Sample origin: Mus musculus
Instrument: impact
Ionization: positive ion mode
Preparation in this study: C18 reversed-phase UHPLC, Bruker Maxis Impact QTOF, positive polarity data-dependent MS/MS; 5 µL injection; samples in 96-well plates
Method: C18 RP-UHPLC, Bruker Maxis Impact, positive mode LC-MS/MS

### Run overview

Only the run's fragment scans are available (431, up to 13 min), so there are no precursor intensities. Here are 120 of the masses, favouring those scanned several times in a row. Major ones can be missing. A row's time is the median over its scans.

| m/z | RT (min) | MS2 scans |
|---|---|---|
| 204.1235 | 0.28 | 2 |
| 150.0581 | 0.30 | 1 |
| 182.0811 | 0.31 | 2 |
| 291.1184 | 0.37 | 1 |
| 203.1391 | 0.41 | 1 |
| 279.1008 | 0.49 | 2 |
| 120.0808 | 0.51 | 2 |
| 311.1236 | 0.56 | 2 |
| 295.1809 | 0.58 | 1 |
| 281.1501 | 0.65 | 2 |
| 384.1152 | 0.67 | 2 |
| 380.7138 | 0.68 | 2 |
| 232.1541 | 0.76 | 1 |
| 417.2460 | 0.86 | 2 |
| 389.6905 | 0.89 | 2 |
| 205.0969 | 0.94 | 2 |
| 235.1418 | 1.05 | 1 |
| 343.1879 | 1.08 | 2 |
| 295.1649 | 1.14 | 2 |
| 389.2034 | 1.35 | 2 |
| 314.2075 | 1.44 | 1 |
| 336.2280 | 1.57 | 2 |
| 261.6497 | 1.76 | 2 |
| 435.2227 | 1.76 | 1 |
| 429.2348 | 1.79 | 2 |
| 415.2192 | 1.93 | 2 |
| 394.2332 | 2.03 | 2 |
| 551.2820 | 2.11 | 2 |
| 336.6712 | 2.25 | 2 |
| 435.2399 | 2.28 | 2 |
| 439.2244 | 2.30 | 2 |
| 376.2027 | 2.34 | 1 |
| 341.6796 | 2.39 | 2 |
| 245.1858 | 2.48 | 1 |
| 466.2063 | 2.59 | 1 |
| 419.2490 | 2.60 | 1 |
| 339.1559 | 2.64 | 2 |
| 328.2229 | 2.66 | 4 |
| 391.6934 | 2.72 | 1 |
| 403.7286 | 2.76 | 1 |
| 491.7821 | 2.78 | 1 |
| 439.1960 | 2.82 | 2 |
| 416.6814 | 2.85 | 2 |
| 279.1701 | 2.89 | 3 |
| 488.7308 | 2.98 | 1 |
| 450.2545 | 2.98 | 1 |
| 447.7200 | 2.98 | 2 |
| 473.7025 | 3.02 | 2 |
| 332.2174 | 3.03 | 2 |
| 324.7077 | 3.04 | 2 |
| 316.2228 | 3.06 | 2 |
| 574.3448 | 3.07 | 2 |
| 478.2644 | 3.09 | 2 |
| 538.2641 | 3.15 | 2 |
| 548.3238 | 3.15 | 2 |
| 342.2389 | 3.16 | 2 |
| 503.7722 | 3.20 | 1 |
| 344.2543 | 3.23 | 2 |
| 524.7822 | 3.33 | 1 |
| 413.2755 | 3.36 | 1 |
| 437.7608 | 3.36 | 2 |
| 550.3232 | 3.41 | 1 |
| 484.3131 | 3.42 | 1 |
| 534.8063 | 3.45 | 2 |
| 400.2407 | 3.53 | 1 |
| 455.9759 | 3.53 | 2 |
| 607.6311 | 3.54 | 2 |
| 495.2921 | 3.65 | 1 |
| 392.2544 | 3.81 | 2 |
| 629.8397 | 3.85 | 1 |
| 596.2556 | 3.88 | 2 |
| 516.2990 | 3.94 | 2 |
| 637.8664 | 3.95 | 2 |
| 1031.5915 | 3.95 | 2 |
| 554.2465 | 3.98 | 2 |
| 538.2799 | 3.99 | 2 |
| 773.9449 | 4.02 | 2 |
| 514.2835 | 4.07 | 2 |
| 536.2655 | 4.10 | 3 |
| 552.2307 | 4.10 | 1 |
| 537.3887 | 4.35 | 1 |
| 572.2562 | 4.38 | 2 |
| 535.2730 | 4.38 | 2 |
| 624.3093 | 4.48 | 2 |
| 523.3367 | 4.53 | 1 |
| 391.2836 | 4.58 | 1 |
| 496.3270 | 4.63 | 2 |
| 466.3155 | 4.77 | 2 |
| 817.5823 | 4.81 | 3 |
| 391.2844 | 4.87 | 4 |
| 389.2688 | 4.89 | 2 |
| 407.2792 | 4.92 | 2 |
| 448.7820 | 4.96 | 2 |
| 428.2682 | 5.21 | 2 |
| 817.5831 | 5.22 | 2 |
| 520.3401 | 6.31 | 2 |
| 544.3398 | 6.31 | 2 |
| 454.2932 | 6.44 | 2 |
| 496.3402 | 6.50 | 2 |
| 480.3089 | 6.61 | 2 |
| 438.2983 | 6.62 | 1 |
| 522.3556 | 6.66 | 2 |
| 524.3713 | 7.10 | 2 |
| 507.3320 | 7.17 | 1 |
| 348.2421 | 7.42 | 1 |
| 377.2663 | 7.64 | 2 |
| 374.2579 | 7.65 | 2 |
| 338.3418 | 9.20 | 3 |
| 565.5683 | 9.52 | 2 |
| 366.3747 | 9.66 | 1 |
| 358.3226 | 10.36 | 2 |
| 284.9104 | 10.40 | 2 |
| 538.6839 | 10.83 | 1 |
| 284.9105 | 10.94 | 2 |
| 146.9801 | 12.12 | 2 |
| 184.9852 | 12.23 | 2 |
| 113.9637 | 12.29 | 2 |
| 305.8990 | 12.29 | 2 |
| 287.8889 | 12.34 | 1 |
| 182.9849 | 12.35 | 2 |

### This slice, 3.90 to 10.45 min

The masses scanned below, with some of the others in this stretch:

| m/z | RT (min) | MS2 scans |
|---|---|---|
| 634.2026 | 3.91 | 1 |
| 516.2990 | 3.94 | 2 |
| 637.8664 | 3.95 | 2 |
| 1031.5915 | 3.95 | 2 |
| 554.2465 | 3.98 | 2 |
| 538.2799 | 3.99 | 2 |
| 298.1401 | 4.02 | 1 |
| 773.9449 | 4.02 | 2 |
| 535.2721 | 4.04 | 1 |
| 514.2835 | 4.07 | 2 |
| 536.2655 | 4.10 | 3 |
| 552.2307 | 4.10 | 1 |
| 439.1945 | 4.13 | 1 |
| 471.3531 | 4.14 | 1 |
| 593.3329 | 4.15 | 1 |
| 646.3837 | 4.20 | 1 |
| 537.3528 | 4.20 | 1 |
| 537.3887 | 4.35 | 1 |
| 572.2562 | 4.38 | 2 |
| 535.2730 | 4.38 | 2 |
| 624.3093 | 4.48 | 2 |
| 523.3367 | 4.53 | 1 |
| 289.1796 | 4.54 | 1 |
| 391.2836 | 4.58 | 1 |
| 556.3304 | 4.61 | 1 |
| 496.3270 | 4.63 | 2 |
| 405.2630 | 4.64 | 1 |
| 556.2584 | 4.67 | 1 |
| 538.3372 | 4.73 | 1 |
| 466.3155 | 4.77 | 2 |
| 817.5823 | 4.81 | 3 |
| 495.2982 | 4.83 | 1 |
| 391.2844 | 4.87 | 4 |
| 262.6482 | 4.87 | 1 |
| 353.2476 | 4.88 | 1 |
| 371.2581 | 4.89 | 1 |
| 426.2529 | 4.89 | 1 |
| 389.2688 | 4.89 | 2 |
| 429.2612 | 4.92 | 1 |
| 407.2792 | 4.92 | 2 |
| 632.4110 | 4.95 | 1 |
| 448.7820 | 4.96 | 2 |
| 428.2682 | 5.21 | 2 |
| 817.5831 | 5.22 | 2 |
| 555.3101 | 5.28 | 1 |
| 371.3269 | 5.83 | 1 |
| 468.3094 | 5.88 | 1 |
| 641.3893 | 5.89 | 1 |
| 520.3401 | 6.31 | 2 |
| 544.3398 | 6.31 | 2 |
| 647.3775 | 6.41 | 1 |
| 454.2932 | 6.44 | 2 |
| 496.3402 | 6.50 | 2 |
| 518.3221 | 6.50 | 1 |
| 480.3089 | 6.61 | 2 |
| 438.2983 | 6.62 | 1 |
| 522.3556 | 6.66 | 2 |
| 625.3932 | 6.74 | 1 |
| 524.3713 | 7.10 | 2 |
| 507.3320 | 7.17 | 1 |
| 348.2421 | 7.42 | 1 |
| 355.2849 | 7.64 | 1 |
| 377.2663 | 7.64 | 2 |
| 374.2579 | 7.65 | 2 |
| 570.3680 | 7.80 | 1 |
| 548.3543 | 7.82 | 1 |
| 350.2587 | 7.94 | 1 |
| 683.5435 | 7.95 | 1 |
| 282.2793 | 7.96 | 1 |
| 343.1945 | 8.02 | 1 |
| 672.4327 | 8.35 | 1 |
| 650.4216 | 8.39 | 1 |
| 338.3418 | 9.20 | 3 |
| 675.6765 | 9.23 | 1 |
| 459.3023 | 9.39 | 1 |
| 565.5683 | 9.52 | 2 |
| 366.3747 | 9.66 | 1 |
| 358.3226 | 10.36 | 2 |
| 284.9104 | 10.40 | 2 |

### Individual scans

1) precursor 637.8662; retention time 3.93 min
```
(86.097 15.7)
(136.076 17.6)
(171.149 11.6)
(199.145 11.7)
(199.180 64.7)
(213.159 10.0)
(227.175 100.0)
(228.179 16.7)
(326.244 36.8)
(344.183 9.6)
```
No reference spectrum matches. No confident formula. Low-mass fragments fit 171.149 C9H19N2O+, 136.076 C8H10NO+, 86.097 C5H12N+.

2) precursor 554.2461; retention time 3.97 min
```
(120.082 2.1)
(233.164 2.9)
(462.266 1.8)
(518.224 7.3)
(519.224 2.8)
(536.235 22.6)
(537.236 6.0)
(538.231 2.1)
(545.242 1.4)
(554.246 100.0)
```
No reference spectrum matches. Ranked ion formulas (unconfirmed): C27H37N3NaO8+, score 0.21; C27H35F3N3O6+, score 0.11. Precursor loses H2O to 536.235, 2 H2O to 518.224.

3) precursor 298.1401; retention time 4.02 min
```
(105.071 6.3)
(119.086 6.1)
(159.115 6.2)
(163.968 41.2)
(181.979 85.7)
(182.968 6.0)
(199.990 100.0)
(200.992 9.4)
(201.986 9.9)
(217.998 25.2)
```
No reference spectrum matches. No confident formula. Low-mass fragments fit 119.086 C9H11+.

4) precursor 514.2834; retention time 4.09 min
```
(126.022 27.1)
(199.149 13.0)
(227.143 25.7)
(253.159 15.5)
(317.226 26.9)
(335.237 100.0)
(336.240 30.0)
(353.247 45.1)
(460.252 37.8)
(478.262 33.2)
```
Likely 7-oxo-taurodeoxycholate, CC(CCC(=O)NCCS(=O)(=O)O)C1CCC2C3C(=O)CC4CC(O)CCC4(C)C3CC(O)C12C (C26H43NO7S, [M+H]+).
Peak formulas, by exact mass: 126.022 C2H8NO3S+; 199.149 C15H19+; 227.143 C16H19O+; 253.159 C18H21O+; 317.226 C24H29+; 335.237 C24H31O+; 353.247 C24H33O2+; 460.252 C26H38NO4S+ loss of 3 H2O; 478.262 C26H40NO5S+ loss of 2 H2O
Possible structures for C26H43NO7S [M+H]+ (probability): 7-oxo-taurodeoxycholate, CC(CCC(=O)NCCS(=O)(=O)O)C1CCC2C3C(=O)CC4CC(O)CCC4(C)C3CC(O)C12C, p=70%; other, p=30%

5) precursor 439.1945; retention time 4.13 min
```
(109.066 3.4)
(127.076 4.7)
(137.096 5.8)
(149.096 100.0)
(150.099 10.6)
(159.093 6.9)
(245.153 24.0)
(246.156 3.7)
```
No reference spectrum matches. No confident formula. Low-mass fragments fit 149.096 C10H13O+, 137.096 C9H13O+.

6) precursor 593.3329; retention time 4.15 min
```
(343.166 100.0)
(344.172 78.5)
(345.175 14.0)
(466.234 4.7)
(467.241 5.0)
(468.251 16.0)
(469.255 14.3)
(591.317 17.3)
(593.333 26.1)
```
Likely formula C33H44N4O6 ([M+H]+, ion C33H45N4O6+).
Peak formulas, by exact mass: 343.166 C19H23N2O4+; 344.172 C19H24N2O4+•; 466.234 C26H32N3O5+; 469.255 C26H35N3O5+•; 593.333 C33H45N4O6+ (precursor)
Possible structures for C33H44N4O6 [M+H]+ (probability): CCC1=C(C)C(Cc2[nH]c(C=C3N=C(CC4NC(=O)C(C)C4CC)C(C)=C3CCC(=O)O)c(CCC(=O)O)c2C)NC1=O (in silico), p=16%; other, p=84%

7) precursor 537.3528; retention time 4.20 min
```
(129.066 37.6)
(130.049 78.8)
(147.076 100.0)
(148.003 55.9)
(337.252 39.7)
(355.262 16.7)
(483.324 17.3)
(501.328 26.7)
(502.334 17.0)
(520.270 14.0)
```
Likely formula C29H48N2O7 ([M+H]+, ion C29H49N2O7+). This scan alone may not settle the call.
Peak formulas, by exact mass: 129.066 C5H9N2O2+; 130.049 C5H8NO3+; 147.076 C5H11N2O3+; 355.262 C24H35O2+

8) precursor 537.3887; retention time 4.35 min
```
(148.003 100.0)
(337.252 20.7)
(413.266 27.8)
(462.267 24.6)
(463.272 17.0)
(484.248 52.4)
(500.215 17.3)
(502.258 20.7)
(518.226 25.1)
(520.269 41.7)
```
The ion is C30H53N2O6+. This scan alone may not settle the call. Much of the strong signal is not assigned to this ion.

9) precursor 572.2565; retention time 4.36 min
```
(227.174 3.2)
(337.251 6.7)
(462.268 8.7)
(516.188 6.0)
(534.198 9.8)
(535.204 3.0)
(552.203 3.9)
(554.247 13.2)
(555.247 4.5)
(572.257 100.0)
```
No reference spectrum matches. No confident formula. Precursor loses H2O to 554.247.

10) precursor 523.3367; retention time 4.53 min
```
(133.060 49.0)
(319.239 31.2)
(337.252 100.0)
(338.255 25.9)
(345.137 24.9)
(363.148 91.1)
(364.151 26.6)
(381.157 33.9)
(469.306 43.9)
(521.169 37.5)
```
The ion is C28H47N2O7+.

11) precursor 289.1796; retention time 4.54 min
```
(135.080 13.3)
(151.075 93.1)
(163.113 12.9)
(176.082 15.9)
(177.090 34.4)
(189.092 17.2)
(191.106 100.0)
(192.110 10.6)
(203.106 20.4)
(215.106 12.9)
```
Likely formula C18H24O3 ([M+H]+, ion C18H25O3+).
Peak formulas, by exact mass: 135.080 C9H11O+; 151.075 C9H11O2+; 177.090 C11H13O2+; 189.092 C12H13O2+; 191.106 C12H15O2+ loss of C6H10O; 203.106 C13H15O2+ loss of C5H10O; 215.106 C14H15O2+ loss of C4H10O

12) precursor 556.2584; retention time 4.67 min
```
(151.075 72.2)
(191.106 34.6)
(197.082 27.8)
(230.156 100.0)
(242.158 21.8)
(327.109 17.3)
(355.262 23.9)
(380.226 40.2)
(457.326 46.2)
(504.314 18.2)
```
Likely formula C27H41NO9S ([M+H]+, ion C27H42NO9S+).
Peak formulas, by exact mass: 151.075 C9H11O2+; 191.106 C12H15O2+; 230.156 C12H24NOS+; 242.158 C13H24NOS+; 355.262 C24H35O2+; 380.226 C21H34NO3S+
Possible structures for C27H41NO9S [M+H]+ (probability): CSCCNC(=O)C(C)CCCC1(C)CCc2cc(OC3OC(C(=O)O)C(O)C(O)C3O)c(C)c(C)c2O1 (in silico), p=17%; other, p=83%

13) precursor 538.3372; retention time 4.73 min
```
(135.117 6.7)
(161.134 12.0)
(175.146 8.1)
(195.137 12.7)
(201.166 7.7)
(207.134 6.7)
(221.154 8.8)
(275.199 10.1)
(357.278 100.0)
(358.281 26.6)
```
The ion is C29H48NO8+. Likely class: Steroids and steroid derivatives. This scan alone may not settle the call.
Peak formulas, by exact mass: 135.117 C10H15+; 195.137 C12H19O2+; 221.154 C14H21O2+; 357.278 C24H37O2+

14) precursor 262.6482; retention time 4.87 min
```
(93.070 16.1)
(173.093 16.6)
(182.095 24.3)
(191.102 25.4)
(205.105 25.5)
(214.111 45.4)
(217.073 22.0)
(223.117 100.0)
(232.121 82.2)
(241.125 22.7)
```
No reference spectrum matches. No confident formula.

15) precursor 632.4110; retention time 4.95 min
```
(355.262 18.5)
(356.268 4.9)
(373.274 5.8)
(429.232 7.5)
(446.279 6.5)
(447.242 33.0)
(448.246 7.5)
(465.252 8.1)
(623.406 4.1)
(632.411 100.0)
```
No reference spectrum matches. No confident formula.

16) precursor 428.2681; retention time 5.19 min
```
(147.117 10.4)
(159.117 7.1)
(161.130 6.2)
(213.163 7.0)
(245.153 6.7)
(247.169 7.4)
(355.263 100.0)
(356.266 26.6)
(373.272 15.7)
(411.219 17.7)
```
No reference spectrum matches. No confident formula. Low-mass fragments fit 159.117 C12H15+, 147.117 C11H15+.

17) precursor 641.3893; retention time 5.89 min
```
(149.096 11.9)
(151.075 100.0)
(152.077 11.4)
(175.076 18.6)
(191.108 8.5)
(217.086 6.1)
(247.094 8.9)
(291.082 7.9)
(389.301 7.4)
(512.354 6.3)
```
Likely formula C34H56O11 ([M+H]+, ion C34H57O11+).
Peak formulas, by exact mass: 149.096 C10H13O+; 151.075 C9H11O2+; 175.076 C11H11O2+; 191.108 C12H15O2+; 217.086 C13H13O3+

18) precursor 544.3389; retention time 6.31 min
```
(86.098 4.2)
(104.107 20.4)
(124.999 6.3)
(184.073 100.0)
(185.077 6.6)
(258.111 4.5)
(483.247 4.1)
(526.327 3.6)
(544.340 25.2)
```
Lipid: LPC 20:4 (C28H50NO7P, [M+H]+).
Peak formulas, by exact mass: 104.107 C5H14NO+; 124.999 C2H6O4P+; 184.073 C5H15NO4P+; 258.111 C8H21NO6P+; 544.340 C28H51NO7P+ (precursor)

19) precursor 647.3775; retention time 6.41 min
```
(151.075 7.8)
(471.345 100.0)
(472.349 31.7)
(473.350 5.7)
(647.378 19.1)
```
Likely formula C34H56O10 ([M+Na]+, ion C34H56NaO10+).
Peak formulas, by exact mass: 151.075 C9H11O2+; 471.345 C28H48NaO4+; 647.378 C34H56NaO10+ (precursor)

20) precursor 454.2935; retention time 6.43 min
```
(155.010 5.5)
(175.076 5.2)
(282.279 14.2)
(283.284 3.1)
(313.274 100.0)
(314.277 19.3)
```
Lipid: LPE 16:0 (C21H44NO7P, [M+H]+). The spectrum gives chain length, not branching or attachment site.
Peak formulas, by exact mass: 155.010 C3H8O5P+; 175.076 C11H11O2+; 282.279 C18H36NO+; 313.274 C19H37O3+

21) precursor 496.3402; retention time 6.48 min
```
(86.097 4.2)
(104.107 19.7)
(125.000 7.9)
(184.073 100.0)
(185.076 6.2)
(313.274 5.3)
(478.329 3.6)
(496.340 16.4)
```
[M+H]+ of LPC 16:0, C24H50NO7P (rule-based lipid annotation).
Peak formulas, by exact mass: 86.097 C5H12N+; 104.107 C5H14NO+; 125.000 C2H6O4P+; 184.073 C5H15NO4P+; 313.274 C19H37O3+; 496.340 C24H51NO7P+ (precursor)

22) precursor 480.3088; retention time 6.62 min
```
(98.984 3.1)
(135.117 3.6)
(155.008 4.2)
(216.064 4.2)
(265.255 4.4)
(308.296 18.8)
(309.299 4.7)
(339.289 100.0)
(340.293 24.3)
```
LPE 18:1, C23H46NO7P, [M+H]+; lysophosphatidylethanolamine by its class-specific fragments. The chain is known only by its carbons and double bonds.
Peak formulas, by exact mass: 308.296 C20H38NO+; 339.289 C21H39O3+

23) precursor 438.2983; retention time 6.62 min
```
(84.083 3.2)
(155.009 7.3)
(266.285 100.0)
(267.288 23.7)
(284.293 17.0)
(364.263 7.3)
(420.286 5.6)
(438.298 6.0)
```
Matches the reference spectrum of LPE O-16:1: C21H44NO6P, ion [M+H]+.
Peak formulas, by exact mass: 266.285 C18H36N+; 284.293 C18H38NO+; 420.286 C21H43NO5P+ loss of H2O; 438.298 C21H45NO6P+ (precursor)

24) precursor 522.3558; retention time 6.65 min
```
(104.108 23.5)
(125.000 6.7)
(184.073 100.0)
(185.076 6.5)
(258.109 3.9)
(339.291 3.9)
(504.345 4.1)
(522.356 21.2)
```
Lipid: LPC 18:1 (C26H52NO7P, [M+H]+).
Peak formulas, by exact mass: 104.108 C5H14NO+; 125.000 C2H6O4P+; 184.073 C5H15NO4P+; 504.345 C26H51NO6P+ loss of H2O; 522.356 C26H53NO7P+ (precursor)

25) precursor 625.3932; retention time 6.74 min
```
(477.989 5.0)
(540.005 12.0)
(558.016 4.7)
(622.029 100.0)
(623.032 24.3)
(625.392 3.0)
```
Tentative composition C34H57O10+. This spectrum alone may not be enough to confirm it. Much of the strong signal is not assigned to this ion.

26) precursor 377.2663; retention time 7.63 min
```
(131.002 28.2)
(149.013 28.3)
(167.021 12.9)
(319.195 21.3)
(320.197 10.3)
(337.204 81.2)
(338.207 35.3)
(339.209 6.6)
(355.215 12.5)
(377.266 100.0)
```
Tentative composition C21H38NaO4+. This ion alone may not settle the call. Much of the strong signal is not assigned to this ion.

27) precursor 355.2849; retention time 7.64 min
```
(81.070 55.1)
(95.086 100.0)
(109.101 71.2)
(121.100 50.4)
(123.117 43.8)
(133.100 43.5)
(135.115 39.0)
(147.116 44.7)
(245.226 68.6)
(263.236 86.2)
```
Likely formula C21H38O4 ([M+H]+, ion C21H39O4+).
Peak formulas, by exact mass: 81.070 C6H9+; 95.086 C7H11+; 109.101 C8H13+; 121.100 C9H13+; 123.117 C9H15+; 147.116 C11H15+; 245.226 C18H29+; 263.236 C18H31O+ loss of C3H8O3

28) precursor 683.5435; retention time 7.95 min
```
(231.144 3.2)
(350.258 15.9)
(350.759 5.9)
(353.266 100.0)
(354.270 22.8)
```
The ion is C38H76NaO8+.
Peak formulas, by exact mass: 353.266 C19H38NaO4+

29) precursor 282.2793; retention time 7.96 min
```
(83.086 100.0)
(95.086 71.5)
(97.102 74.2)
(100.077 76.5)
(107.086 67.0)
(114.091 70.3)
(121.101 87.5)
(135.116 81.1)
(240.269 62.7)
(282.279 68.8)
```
Likely formula C18H35NO ([M+H]+, ion C18H36NO+).
Peak formulas, by exact mass: 83.086 C6H11+; 95.086 C7H11+; 97.102 C7H13+; 107.086 C8H11+; 114.091 C6H12NO+; 121.101 C9H13+; 135.116 C10H15+; 240.269 C16H34N+ loss of C2H2O; 282.279 C18H36NO+ (precursor)

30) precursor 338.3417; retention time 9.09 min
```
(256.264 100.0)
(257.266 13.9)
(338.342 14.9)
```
Likely N-cyclohexylhexadecanamide, CCCCCCCCCCCCCCCC(=O)NC1CCCCC1 or a close isomer (C22H43NO, [M+H]+).
Peak formulas, by exact mass: 256.264 C16H34NO+ loss of C6H10; 338.342 C22H44NO+ (precursor)

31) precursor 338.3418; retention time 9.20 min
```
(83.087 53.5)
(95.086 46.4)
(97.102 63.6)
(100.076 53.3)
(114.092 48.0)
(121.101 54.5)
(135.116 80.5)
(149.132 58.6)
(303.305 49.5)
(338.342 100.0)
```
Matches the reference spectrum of FA 22:1 amide: C22H43NO, ion [M+H]+.
Peak formulas, by exact mass: 95.086 C7H11+; 97.102 C7H13+; 100.076 C5H10NO+; 114.092 C6H12NO+; 121.101 C9H13+; 135.116 C10H15+; 149.132 C11H17+; 303.305 C22H39+ loss of H2O + NH3; 338.342 C22H44NO+ (precursor)

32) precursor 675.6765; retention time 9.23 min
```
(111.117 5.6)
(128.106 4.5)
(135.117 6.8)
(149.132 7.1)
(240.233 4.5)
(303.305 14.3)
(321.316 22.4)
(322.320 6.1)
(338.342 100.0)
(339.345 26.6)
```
Elutes with scan 30, and together they fit one molecule, C22H43NO, as [M+H]+ there and [2M+H]+ here. That would make the ion C44H87N2O2+.
Peak formulas, by exact mass: 111.117 C8H15+; 128.106 C7H14NO+; 135.117 C10H15+; 149.132 C11H17+; 240.233 C15H30NO+; 303.305 C22H39+; 321.316 C22H41O+; 338.342 C22H44NO+

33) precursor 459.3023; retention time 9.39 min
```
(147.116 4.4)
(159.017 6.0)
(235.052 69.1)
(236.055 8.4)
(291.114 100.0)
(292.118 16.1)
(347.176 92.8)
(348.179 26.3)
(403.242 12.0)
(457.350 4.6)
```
Likely formula C28H43O3P ([M+H]+, ion C28H44O3P+). Likely class: Benzene and substituted derivatives.
Peak formulas, by exact mass: 235.052 C12H12O3P+; 291.114 C16H20O3P+; 347.176 C20H28O3P+
Possible structures for C28H43O3P [M+H]+ (probability): bis(2,4-ditert-butylphenyl) hydrogen phosphite, CC(C)(C)c1ccc(OP(O)Oc2ccc(C(C)(C)C)cc2C(C)(C)C)c(C(C)(C)C)c1, p=49%; bis(3,5-ditert-butylphenyl) hydrogen phosphite, CC(C)(C)c1cc(OP(O)Oc2cc(C(C)(C)C)cc(C(C)(C)C)c2)cc(C(C)(C)C)c1, p=3%; bis(3,4-ditert-butylphenyl) hydrogen phosphite, CC(C)(C)c1ccc(OP(O)Oc2ccc(C(C)(C)C)c(C(C)(C)C)c2)cc1C(C)(C)C, p=3%; other, p=45%

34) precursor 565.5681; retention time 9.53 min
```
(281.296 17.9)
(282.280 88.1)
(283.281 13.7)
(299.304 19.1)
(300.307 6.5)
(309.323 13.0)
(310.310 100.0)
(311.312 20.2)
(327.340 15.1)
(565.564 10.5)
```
Likely N-[2-(hexadecanoylamino)ethyl]octadecanamide, CCCCCCCCCCCCCCCCCC(=O)NCCNC(=O)CCCCCCCCCCCCCCC or a close isomer (C36H72N2O2, [M+H]+).
Peak formulas, by exact mass: 281.296 C18H37N2+; 282.280 C18H36NO+; 299.304 C18H39N2O+; 310.310 C20H40NO+; 565.564 C36H73N2O2+ (precursor)

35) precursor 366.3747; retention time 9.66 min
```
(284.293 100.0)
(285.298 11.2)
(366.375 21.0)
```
Tentative composition C24H48NO+. This scan alone may not settle the call.

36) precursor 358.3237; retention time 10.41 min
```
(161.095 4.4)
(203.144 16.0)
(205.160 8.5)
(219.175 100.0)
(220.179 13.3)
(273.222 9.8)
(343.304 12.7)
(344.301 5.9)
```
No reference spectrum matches. Ranked ion formulas (unconfirmed): C22H45ClN+, score 0.08.

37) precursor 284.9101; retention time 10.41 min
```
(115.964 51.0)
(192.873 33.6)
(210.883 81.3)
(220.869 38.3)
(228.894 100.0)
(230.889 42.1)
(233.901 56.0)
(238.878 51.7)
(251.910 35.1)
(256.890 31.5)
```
Likely inorganic or metal-containing ion.

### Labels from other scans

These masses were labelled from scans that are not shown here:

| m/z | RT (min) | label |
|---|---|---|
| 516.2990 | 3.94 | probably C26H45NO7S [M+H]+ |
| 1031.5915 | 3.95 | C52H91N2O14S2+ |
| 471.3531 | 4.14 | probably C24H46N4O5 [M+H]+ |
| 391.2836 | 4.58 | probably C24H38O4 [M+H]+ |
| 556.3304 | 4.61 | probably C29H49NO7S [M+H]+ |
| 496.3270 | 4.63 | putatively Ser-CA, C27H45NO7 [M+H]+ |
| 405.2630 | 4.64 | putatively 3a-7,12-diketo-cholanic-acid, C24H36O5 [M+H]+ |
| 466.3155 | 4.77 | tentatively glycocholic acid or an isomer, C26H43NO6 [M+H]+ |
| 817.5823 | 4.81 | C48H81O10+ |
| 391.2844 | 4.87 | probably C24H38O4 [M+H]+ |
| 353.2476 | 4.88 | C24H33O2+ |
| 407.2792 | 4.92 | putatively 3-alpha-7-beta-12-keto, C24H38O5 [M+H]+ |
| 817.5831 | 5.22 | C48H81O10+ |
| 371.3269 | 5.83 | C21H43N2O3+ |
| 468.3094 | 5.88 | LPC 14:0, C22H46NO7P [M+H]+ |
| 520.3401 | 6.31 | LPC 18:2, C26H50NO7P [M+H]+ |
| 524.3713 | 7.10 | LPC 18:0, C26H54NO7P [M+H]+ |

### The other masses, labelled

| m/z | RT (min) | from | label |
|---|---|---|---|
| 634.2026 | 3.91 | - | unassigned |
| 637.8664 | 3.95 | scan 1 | unassigned |
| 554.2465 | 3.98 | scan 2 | unassigned |
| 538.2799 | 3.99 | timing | probably [M+Na]+ of the molecule that gives 516.2990 (C26H45NO7S) |
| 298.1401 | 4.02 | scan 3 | unassigned |
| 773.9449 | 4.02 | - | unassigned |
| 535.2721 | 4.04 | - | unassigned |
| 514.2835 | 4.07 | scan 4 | likely 7-oxo-taurodeoxycholate, C26H43NO7S [M+H]+ |
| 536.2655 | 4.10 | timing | probably [M+Na]+ of the molecule that gives 514.2835 (likely 7-oxo-taurodeoxycholate) |
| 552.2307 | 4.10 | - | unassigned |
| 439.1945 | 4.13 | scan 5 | unassigned |
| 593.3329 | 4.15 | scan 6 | probably C33H44N4O6 [M+H]+ |
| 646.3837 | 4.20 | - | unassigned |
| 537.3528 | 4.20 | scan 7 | probably C29H48N2O7 [M+H]+ |
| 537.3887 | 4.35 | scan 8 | probably C30H53N2O6+ (the spectrum may be mixed) |
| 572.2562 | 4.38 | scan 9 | unassigned |
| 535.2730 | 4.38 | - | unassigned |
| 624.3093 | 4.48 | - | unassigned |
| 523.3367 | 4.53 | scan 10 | probably C28H47N2O7+ |
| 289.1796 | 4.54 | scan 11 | probably C18H24O3 [M+H]+ |
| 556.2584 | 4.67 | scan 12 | probably C27H41NO9S [M+H]+ |
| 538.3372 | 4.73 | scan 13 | probably C29H48NO8+ |
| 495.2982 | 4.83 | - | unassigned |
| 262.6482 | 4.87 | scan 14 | unassigned |
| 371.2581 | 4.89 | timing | probably [M+H-2H2O]+ of the molecule that gives 407.2792 (putatively 3-alpha-7-beta-12-keto) |
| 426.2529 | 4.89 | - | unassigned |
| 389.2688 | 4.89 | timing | probably [M+H-H2O]+ of the molecule that gives 407.2792 (putatively 3-alpha-7-beta-12-keto) |
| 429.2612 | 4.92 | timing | probably [M+Na]+ of the molecule that gives 407.2792 (putatively 3-alpha-7-beta-12-keto) |
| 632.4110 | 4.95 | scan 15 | unassigned |
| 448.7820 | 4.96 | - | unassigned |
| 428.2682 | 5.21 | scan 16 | unassigned |
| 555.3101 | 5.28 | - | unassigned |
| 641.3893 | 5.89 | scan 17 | probably C34H56O11 [M+H]+ |
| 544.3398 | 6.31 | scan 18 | LPC 20:4, C28H50NO7P [M+H]+ |
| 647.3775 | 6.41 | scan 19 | probably C34H56O10 [M+Na]+ |
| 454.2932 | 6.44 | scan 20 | LPE 16:0, C21H44NO7P [M+H]+ |
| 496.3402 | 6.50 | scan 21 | LPC 16:0, C24H50NO7P [M+H]+ |
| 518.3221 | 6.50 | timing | probably [M+Na]+ of the molecule that gives 496.3402 (LPC 16:0) |
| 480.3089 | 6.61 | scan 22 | LPE 18:1, C23H46NO7P [M+H]+ |
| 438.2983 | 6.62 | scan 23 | putatively LPE O-16:1, C21H44NO6P [M+H]+ |
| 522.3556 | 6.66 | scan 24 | LPC 18:1, C26H52NO7P [M+H]+ |
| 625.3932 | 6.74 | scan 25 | tentatively C34H57O10+ (the spectrum may be mixed) |
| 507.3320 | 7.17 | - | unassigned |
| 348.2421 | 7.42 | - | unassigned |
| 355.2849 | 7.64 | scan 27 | probably C21H38O4 [M+H]+ |
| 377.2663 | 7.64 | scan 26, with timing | probably [M+Na]+ of the molecule that gives 355.2849 (C21H38O4) |
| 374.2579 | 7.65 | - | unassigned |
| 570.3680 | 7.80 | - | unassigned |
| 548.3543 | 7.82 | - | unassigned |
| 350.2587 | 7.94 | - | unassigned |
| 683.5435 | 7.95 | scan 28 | C38H76NaO8+ |
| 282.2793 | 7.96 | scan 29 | probably C18H35NO [M+H]+ |
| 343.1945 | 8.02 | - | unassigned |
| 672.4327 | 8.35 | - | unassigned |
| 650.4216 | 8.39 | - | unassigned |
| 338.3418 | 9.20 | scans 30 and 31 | likely N-cyclohexylhexadecanamide or an isomer, C22H43NO [M+H]+, usually a lab contaminant |
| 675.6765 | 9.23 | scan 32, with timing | probably [2M+H]+ of the molecule that gives 338.3418 (likely N-cyclohexylhexadecanamide or an isomer), usually a lab contaminant |
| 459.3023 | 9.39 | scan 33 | probably C28H43O3P [M+H]+ |
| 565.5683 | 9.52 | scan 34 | likely N-[2-(hexadecanoylamino)ethyl]octadecanamide or an isomer, C36H72N2O2 [M+H]+, usually a lab contaminant |
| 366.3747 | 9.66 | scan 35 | tentatively C24H48NO+ |
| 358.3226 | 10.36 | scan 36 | unassigned |
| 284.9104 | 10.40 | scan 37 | probably an inorganic or metal-containing ion |

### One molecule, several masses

- At 3.94 min, 2 masses probably come from one molecule, C26H45NO7S: 516.2990 [M+H]+ and 538.2799 [M+Na]+.
- At 4.07 min, 2 masses probably come from one molecule, likely 7-oxo-taurodeoxycholate (C26H43NO7S): 514.2835 [M+H]+ and 536.2655 [M+Na]+.
- At 4.92 min, 4 masses probably come from one molecule, putatively 3-alpha-7-beta-12-keto (C24H38O5): 407.2792 [M+H]+, 429.2612 [M+Na]+, 389.2688 [M+H-H2O]+ and 371.2581 [M+H-2H2O]+.
- At 6.50 min, 2 masses probably come from one molecule, LPC 16:0 (C24H50NO7P): 496.3402 [M+H]+ and 518.3221 [M+Na]+.
- At 7.64 min, 2 masses probably come from one molecule, C21H38O4: 355.2849 [M+H]+ and 377.2663 [M+Na]+.
- At 9.20 min, 2 masses probably come from one molecule, likely N-cyclohexylhexadecanamide or an isomer (C22H43NO), usually a lab contaminant: 338.3418 [M+H]+ and 675.6765 [2M+H]+.